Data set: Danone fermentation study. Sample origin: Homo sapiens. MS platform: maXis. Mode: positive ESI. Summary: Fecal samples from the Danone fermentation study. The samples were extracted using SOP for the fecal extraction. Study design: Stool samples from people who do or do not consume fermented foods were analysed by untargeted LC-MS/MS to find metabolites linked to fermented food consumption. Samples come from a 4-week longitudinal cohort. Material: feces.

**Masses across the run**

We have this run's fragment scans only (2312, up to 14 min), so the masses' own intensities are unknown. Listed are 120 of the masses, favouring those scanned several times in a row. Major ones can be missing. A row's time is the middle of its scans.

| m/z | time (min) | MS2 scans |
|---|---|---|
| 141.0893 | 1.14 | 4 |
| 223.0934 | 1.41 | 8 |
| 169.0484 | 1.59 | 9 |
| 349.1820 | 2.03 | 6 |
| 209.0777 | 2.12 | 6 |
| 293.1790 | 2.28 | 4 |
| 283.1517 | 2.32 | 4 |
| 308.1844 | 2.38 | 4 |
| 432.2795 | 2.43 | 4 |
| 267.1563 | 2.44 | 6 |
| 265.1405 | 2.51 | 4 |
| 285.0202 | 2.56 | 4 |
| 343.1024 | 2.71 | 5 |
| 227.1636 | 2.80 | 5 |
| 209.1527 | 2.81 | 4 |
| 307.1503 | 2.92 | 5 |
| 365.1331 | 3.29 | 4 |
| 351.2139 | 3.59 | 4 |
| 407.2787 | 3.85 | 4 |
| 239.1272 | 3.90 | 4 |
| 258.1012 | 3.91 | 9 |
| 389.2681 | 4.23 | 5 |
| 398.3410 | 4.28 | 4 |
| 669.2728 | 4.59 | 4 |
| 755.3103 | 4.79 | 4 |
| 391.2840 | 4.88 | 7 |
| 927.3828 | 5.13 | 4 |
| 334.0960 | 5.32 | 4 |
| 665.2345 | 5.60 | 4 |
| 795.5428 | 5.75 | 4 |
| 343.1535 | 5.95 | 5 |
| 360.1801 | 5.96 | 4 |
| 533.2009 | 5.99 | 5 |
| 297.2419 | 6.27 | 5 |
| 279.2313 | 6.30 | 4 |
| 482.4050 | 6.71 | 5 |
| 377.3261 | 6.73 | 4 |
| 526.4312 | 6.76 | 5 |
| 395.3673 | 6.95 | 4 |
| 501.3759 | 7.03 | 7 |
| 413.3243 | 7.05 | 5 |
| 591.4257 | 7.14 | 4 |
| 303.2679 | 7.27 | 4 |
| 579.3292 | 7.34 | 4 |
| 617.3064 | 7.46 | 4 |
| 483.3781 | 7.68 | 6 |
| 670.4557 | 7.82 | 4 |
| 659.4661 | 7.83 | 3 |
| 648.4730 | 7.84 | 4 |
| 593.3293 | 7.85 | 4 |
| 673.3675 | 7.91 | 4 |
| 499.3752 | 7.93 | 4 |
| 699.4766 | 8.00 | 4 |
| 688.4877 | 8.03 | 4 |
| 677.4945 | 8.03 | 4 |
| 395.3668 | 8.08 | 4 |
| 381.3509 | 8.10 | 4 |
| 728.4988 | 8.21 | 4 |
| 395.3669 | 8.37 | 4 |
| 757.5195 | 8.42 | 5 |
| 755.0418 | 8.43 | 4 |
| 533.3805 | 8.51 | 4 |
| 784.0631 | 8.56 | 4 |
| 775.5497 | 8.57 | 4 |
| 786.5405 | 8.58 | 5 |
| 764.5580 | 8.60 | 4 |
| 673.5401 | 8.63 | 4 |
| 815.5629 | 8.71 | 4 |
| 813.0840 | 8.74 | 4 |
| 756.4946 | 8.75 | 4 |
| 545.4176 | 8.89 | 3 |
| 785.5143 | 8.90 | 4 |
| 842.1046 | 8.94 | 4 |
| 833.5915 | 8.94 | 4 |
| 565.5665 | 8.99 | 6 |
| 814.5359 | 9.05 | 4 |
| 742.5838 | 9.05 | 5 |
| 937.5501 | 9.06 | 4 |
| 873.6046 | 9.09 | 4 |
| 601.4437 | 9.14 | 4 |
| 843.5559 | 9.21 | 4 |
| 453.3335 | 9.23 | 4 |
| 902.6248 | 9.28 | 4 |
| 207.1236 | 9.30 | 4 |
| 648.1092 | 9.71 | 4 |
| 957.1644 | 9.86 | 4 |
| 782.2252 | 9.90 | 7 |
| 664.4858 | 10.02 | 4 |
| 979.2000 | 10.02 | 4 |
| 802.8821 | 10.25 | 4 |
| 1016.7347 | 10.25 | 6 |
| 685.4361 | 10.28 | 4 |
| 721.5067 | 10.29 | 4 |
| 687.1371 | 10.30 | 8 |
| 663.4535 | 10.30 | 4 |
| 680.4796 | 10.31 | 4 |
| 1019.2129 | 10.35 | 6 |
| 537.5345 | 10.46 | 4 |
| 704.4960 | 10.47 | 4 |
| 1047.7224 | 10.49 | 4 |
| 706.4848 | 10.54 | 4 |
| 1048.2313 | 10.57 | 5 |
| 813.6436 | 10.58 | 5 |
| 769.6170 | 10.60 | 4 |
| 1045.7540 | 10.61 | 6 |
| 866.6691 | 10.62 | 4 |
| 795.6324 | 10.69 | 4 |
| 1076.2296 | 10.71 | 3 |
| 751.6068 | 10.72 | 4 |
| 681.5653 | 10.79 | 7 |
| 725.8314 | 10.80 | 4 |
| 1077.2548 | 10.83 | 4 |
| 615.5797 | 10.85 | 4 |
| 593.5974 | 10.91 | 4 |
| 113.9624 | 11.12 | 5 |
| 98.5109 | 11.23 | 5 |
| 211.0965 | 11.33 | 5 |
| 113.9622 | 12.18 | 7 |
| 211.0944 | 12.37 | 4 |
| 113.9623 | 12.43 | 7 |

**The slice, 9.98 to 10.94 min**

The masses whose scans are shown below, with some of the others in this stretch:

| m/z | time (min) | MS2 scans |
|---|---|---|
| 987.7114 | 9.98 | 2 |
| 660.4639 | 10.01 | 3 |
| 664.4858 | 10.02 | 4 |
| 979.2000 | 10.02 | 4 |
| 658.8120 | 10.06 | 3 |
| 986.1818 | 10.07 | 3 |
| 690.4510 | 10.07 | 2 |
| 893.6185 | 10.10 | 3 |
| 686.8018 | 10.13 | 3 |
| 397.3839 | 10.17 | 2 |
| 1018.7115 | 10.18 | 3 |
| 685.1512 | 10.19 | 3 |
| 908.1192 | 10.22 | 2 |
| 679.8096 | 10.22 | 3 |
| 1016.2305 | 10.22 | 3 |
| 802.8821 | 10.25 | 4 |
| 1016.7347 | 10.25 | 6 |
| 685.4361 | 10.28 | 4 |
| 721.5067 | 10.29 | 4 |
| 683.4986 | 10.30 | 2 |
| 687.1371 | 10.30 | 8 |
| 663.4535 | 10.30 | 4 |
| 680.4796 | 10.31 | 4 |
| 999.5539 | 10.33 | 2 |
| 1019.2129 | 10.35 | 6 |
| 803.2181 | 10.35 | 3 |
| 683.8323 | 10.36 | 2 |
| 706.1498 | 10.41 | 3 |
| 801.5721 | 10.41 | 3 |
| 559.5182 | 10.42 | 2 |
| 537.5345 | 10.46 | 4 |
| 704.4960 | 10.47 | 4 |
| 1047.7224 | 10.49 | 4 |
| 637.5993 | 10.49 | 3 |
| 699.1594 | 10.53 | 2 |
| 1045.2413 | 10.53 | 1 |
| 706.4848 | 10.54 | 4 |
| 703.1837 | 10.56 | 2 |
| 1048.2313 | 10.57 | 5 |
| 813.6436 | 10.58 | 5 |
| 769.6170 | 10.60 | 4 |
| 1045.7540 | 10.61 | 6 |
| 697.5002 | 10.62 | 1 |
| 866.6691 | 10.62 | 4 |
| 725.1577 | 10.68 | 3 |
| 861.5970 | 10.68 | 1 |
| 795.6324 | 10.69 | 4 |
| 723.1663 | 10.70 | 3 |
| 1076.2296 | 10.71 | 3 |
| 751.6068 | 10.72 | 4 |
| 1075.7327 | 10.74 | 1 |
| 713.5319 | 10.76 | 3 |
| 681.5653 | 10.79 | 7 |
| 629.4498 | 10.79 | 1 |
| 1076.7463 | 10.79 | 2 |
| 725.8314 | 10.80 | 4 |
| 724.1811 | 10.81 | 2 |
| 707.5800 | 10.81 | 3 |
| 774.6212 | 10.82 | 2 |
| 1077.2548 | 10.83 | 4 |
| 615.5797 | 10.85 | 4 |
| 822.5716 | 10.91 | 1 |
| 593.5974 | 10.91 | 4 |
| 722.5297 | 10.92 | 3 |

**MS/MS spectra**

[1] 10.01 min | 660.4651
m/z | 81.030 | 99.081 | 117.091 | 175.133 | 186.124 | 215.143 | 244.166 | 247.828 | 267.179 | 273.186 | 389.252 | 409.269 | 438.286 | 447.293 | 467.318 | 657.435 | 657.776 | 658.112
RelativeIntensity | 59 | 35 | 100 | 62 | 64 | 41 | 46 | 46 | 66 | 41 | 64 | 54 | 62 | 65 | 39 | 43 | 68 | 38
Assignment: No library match. No formula scored well. By mass alone: 117.091 C6H13O2+, 99.081 C6H11O+.

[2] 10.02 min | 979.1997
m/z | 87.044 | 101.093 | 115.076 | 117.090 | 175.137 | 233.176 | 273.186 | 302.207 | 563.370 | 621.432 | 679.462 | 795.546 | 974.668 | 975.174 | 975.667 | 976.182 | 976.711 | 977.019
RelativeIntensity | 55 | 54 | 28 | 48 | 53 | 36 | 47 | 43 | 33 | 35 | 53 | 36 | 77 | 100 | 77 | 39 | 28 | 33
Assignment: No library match. No formula scored well. By mass alone: 115.076 C6H11O2+, 87.044 C4H7O2+.

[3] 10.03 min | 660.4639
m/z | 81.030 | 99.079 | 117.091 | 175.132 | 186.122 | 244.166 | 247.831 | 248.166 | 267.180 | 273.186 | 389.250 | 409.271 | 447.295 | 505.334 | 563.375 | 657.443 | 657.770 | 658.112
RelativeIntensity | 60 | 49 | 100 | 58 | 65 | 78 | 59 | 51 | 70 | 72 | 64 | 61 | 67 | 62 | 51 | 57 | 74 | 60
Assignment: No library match. No formula scored well. By mass alone: 117.091 C6H13O2+.

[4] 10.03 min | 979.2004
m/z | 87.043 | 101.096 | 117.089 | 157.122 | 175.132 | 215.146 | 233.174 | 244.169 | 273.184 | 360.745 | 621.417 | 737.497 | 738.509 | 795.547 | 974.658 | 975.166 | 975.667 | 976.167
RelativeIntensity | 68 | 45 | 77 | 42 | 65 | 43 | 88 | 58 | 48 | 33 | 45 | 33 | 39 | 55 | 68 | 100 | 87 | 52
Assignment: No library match. No formula scored well. By mass alone: 157.122 C9H17O2+, 101.096 C6H13O+.

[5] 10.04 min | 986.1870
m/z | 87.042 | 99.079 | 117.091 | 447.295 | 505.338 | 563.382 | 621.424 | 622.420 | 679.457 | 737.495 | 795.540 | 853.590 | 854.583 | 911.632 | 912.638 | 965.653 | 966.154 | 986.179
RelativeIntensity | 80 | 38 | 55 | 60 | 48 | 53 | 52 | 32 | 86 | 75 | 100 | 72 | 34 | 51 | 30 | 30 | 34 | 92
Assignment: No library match. No formula scored well. By mass alone: 117.091 C6H13O2+.

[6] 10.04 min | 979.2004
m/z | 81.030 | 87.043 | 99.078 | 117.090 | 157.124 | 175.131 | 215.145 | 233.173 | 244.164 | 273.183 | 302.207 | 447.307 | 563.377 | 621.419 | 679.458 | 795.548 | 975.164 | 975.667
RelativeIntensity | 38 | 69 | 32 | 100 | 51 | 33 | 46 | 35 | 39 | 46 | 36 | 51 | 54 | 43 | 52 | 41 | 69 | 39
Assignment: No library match. No formula scored well. By mass alone: 87.043 C4H7O2+.

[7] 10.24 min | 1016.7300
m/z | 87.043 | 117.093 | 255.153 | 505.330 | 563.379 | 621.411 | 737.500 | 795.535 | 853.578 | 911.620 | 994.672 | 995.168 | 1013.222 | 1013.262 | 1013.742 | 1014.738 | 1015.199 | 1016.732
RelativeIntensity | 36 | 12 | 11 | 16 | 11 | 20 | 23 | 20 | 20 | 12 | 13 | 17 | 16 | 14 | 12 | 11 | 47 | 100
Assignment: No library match. No formula scored well. By mass alone: 87.043 C4H7O2+.

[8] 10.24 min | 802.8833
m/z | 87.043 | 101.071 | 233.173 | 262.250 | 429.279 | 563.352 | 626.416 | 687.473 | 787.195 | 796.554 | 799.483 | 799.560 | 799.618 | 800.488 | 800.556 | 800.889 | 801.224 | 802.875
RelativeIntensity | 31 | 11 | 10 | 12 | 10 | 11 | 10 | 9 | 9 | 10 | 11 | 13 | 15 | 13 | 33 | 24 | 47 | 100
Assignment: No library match. No formula scored well. By mass alone: 101.071 C4H9N2O+, 87.043 C4H7O2+.

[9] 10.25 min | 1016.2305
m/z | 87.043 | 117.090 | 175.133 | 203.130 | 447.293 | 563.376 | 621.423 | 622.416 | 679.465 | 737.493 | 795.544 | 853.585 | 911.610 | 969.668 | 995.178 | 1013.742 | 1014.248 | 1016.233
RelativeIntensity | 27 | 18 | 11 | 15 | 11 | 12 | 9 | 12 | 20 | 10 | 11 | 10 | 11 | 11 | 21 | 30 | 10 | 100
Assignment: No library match. No formula scored well. By mass alone: 87.043 C4H7O2+.

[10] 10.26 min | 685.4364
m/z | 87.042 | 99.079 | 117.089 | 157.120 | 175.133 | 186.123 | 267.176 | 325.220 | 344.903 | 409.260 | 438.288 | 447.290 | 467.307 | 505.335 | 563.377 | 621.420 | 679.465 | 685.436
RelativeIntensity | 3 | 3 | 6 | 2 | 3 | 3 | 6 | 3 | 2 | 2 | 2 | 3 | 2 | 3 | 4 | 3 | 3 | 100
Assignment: Best ion formula, uncertain: C42H63NaO4P+. This ion alone may not settle the call.

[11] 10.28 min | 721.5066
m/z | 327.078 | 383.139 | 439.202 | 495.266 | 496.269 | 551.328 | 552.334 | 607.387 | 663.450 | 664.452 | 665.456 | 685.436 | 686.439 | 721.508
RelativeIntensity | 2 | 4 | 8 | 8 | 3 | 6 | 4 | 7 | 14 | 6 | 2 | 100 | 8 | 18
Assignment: Best ion formula, uncertain: C44H70N2O4P+. This ion alone may not settle the call. Much of the strong signal is not assigned to this ion.

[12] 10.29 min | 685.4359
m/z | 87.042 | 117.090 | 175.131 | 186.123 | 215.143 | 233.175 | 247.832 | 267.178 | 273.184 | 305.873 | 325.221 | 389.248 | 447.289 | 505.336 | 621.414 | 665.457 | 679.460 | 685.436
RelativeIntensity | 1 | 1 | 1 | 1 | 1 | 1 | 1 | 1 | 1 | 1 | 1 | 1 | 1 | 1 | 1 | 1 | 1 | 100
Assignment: Best ion formula, uncertain: C42H63NaO4P+. This ion alone may not settle the call.

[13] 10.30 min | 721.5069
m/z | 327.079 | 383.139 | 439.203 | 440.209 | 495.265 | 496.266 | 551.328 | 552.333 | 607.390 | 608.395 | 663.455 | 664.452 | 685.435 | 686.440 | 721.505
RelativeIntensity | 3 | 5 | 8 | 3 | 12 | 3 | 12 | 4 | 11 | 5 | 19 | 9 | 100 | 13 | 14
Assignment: Best ion formula, uncertain: C44H70N2O4P+. This ion alone may not settle the call. Much of the strong signal is not assigned to this ion.

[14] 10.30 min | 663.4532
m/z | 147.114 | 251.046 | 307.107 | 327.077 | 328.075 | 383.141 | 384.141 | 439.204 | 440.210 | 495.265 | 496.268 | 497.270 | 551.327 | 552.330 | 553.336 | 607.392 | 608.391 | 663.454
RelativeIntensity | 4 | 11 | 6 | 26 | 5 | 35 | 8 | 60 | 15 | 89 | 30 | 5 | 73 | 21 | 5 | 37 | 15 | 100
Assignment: C42H63O4P, seen as [M+H]+. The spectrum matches Tris(2,4-di-tert-butylphenyl)phosphate, CC(C)(C)c1ccc(OP(=O)(Oc2ccc(C(C)(C)C)cc2C(C)(C)C)Oc2ccc(C(C)(C)C)cc2C(C)(C)C)c(C(C)(C)C)c1 (MSI level 2).
Assigned peaks: 663.454: C42H64O4P+ precursor | 551.327: C34H48O4P+ (C8H16 lost) | 495.265: C30H40O4P+ (C12H24 lost) | 440.210: C26H33O4P+• | 383.141: C22H24O4P+

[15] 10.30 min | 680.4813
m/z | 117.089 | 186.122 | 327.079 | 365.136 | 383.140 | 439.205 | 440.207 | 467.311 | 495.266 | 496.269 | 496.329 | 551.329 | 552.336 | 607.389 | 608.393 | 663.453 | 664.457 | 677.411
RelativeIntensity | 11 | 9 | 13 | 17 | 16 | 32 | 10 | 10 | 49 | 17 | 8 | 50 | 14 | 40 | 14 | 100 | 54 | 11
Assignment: Appears at about the same time as scan 14, and the two masses fit one molecule, C42H63O4P, as [M+H]+ there and [M+NH4]+ here. [M+NH4]+ of C42H63O4P, probably Tris(2,4-di-tert-butylphenyl)phosphate, CC(C)(C)c1ccc(OP(=O)(Oc2ccc(C(C)(C)C)cc2C(C)(C)C)Oc2ccc(C(C)(C)C)cc2C(C)(C)C)c(C(C)(C)C)c1. Likely class: Organic phosphoric acids and derivatives.
Possible structures for C42H63O4P [M+NH4]+ (probability): 76% Tris(2,4-di-tert-butylphenyl)phosphate, CC(C)(C)c1ccc(OP(=O)(Oc2ccc(C(C)(C)C)cc2C(C)(C)C)Oc2ccc(C(C)(C)C)cc2C(C)(C)C)c(C(C)(C)C)c1 | 24% something else
Assigned peaks: 664.457: C42H65O4P+• | 663.453: C42H64O4P+ (NH3 lost) | 607.389: C38H56O4P+ (C4H11N lost) | 552.336: C34H49O4P+• | 551.329: C34H48O4P+ (C8H19N lost) | 495.266: C30H40O4P+ (C12H27N lost) | 383.140: C22H24O4P+

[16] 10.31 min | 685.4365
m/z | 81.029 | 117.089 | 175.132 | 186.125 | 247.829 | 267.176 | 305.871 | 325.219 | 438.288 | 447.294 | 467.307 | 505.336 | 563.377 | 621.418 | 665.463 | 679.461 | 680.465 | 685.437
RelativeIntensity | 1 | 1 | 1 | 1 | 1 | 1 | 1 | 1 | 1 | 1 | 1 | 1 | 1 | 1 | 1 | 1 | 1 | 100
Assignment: Appears at about the same time as scan 14, and together they fit one molecule, C42H63O4P, as [M+H]+ there and [M+Na]+ here. That would make the ion C42H63NaO4P+.

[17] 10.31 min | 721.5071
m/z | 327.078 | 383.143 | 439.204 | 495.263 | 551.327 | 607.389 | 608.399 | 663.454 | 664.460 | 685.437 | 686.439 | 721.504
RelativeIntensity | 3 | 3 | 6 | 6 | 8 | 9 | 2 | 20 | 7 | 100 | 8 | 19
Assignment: Best ion formula, uncertain: C44H70N2O4P+. This ion alone may not settle the call. Much of the strong signal is not assigned to this ion.

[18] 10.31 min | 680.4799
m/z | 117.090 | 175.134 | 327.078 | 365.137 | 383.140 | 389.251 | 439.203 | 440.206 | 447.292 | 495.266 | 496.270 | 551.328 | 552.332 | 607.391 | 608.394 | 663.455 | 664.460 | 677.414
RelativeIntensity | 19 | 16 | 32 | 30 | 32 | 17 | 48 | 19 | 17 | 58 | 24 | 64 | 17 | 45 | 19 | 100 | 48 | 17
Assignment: Elutes with scan 14, and together they fit one molecule, C42H63O4P, as [M+H]+ there and [M+NH4]+ here. That would make the ion C42H67NO4P+.

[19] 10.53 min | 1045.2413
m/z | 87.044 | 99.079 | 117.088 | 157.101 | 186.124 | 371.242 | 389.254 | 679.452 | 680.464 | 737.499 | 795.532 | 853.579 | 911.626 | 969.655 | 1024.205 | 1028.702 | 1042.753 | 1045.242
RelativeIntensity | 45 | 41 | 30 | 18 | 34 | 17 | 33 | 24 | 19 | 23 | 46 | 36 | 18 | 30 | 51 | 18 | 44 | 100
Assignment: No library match. No formula scored well. By mass alone: 157.101 C12H13+, 87.044 C4H7O2+.

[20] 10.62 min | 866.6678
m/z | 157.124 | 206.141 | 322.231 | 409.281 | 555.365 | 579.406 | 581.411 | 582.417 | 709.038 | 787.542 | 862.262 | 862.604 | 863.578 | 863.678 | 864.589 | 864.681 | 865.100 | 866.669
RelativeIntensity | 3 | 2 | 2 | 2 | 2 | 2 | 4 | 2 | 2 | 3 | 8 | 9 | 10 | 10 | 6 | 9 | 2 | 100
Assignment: Best ion formula, uncertain: C48H93NNaO10+. This ion alone may not settle the call.

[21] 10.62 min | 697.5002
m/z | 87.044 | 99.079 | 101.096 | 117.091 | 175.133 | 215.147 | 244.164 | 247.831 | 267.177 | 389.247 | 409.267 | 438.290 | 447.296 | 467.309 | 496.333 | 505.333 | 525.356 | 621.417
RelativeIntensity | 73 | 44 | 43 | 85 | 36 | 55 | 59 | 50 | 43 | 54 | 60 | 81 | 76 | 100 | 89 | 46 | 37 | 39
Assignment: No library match. No formula scored well. By mass alone: 117.091 C6H13O2+, 101.096 C6H13O+, 87.044 C4H7O2+.

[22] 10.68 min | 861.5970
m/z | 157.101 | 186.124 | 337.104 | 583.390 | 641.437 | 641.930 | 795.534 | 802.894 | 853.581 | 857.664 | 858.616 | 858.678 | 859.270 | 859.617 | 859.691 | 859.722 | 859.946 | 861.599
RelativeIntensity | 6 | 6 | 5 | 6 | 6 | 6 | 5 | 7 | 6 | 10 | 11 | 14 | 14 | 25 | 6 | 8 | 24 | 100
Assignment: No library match. No formula scored well. By mass alone: 157.101 C12H13+.

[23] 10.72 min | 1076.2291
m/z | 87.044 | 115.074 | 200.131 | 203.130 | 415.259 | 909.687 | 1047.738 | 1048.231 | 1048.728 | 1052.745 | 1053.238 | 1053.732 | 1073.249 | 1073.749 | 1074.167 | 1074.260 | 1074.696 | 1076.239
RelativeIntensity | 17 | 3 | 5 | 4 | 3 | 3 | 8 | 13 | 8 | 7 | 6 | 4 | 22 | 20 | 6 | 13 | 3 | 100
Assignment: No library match. No formula scored well. Precursor loses CO to 1048.231. By mass alone: 87.044 C4H7O2+.

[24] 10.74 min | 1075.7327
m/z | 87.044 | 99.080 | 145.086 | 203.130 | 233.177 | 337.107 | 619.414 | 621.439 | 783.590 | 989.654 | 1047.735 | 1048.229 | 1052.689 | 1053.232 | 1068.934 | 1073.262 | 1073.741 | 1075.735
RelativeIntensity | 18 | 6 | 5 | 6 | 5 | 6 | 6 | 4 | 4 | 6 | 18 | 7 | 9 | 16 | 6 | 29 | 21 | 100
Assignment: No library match. No formula scored well. Precursor loses CO to 1047.735. By mass alone: 145.086 C7H13O3+, 87.044 C4H7O2+.

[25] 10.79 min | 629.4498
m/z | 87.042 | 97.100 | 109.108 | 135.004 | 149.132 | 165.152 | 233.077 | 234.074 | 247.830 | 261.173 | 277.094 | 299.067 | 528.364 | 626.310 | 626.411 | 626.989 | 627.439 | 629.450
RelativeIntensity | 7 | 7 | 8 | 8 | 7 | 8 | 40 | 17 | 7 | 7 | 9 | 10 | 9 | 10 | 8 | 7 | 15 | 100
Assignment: Best ion formula, uncertain: C37H61N2O6+. This scan alone may not settle the call.

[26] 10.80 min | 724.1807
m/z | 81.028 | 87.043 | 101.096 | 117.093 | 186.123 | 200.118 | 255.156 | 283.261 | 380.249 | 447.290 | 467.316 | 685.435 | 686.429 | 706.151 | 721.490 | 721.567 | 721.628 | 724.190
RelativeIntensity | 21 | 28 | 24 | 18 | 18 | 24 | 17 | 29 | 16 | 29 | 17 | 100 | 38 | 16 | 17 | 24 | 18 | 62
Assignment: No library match. No formula scored well. By mass alone: 101.096 C6H13O+, 87.043 C4H7O2+.

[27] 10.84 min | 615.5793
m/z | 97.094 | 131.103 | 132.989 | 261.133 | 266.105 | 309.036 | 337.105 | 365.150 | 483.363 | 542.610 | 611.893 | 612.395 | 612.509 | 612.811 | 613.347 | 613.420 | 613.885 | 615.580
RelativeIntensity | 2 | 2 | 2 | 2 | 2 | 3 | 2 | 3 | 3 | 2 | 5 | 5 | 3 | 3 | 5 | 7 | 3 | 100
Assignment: Best ion formula, uncertain: C38H76N2NaO2+. This ion alone may not settle the call.

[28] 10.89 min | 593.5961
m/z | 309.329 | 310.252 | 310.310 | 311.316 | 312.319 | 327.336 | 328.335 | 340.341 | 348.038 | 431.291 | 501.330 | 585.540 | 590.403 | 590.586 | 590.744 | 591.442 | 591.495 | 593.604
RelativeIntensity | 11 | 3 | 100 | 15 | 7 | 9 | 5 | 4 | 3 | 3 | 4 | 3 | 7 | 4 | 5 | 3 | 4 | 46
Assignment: [M+H]+ of C38H76N2O2; a weak lead is CCCCCCCCCCCCCCCCCC(=O)NCCNC(=O)CCCCCCCCCCCCCCCCC or something close to it. This scan alone may not settle the call.
Assigned peaks: 327.336: C20H43N2O+ | 310.310: C20H40NO+

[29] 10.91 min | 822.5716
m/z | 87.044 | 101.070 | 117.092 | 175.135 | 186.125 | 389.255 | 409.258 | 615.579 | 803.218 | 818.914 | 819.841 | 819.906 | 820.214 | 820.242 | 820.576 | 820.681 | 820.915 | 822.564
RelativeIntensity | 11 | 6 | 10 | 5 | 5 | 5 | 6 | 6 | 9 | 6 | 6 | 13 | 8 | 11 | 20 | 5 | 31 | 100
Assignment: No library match. No formula scored well. By mass alone: 101.070 C4H9N2O+, 87.044 C4H7O2+.

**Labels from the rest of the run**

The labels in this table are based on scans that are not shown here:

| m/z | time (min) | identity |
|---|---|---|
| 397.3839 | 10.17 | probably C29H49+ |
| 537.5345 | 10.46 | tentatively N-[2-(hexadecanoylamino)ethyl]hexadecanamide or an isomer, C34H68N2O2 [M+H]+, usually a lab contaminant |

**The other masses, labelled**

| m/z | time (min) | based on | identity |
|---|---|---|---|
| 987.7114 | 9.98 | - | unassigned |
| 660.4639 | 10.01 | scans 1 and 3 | unassigned |
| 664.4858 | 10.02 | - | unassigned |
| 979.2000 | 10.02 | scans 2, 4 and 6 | unassigned |
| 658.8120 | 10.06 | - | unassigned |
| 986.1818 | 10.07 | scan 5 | unassigned |
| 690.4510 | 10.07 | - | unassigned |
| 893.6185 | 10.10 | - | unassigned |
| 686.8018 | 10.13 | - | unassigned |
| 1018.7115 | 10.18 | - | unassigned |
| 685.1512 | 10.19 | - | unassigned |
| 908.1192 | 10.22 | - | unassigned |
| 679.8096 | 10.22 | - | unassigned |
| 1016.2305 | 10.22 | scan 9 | unassigned |
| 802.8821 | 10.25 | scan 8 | unassigned |
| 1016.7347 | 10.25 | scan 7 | unassigned |
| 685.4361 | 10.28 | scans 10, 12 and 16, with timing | probably [M+Na]+ of the molecule that gives 663.4535 (putatively Tris(2,4-di-tert-butylphenyl)phosphate), usually a lab contaminant |
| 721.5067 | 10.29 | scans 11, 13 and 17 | tentatively C44H70N2O4P+ (the spectrum may be mixed) |
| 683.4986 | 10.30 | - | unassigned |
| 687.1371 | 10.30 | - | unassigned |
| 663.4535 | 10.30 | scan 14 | putatively Tris(2,4-di-tert-butylphenyl)phosphate, C42H63O4P [M+H]+, usually a lab contaminant |
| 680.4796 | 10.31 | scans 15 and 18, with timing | probably [M+NH4]+ of the molecule that gives 663.4535 (putatively Tris(2,4-di-tert-butylphenyl)phosphate), usually a lab contaminant |
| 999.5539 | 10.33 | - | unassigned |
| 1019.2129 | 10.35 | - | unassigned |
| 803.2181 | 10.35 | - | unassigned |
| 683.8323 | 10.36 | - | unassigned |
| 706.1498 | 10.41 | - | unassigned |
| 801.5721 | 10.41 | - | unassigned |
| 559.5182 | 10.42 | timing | probably [M+Na]+ of the molecule that gives 537.5345 (tentatively N-[2-(hexadecanoylamino)ethyl]hexadecanamide or an isomer), usually a lab contaminant |
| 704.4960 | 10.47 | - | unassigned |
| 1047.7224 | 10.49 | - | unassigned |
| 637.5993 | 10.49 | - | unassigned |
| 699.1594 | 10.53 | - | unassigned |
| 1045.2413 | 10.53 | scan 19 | unassigned |
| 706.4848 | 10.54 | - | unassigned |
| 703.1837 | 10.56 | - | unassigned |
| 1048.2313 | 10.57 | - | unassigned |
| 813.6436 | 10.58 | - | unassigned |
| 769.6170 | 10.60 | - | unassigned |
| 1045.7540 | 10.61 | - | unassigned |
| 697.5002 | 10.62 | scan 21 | unassigned |
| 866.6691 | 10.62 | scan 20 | tentatively C48H93NNaO10+ |
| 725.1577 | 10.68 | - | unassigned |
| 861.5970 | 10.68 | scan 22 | unassigned |
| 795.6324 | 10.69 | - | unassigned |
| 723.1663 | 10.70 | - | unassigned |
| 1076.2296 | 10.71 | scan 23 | unassigned |
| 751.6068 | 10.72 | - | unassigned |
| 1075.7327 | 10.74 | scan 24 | unassigned |
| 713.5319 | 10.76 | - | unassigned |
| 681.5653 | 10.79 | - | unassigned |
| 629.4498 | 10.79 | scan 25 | tentatively C37H61N2O6+ |
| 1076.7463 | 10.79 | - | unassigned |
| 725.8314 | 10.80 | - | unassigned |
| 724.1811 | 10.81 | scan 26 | unassigned |
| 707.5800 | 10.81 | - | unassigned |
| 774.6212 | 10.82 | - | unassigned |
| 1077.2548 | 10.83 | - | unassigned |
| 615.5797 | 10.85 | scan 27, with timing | probably [M+Na]+ of the molecule that gives 593.5974 (C38H76N2O2), usually a lab contaminant |
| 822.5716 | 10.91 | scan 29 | unassigned |
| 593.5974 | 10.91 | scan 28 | tentatively CCCCCCCCCCCCCCCCCC(=O)NCCNC(=O)CCCCCCCCCCCCCCCCC or an isomer, C38H76N2O2 [M+H]+, usually a lab contaminant |
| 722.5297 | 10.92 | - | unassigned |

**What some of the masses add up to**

- At 10.30 min, 3 masses probably come from one molecule, putatively Tris(2,4-di-tert-butylphenyl)phosphate (C42H63O4P), usually a lab contaminant: 663.4535 [M+H]+, 685.4361 [M+Na]+ and 680.4796 [M+NH4]+.
- At 10.46 min, 2 masses probably come from one molecule, tentatively N-[2-(hexadecanoylamino)ethyl]hexadecanamide or an isomer (C34H68N2O2), usually a lab contaminant: 537.5345 [M+H]+ and 559.5182 [M+Na]+.
- At 10.91 min, 2 masses probably come from one molecule, tentatively CCCCCCCCCCCCCCCCCC(=O)NCCNC(=O)CCCCCCCCCCCCCCCCC or an isomer (C38H76N2O2), usually a lab contaminant: 593.5974 [M+H]+ and 615.5797 [M+Na]+.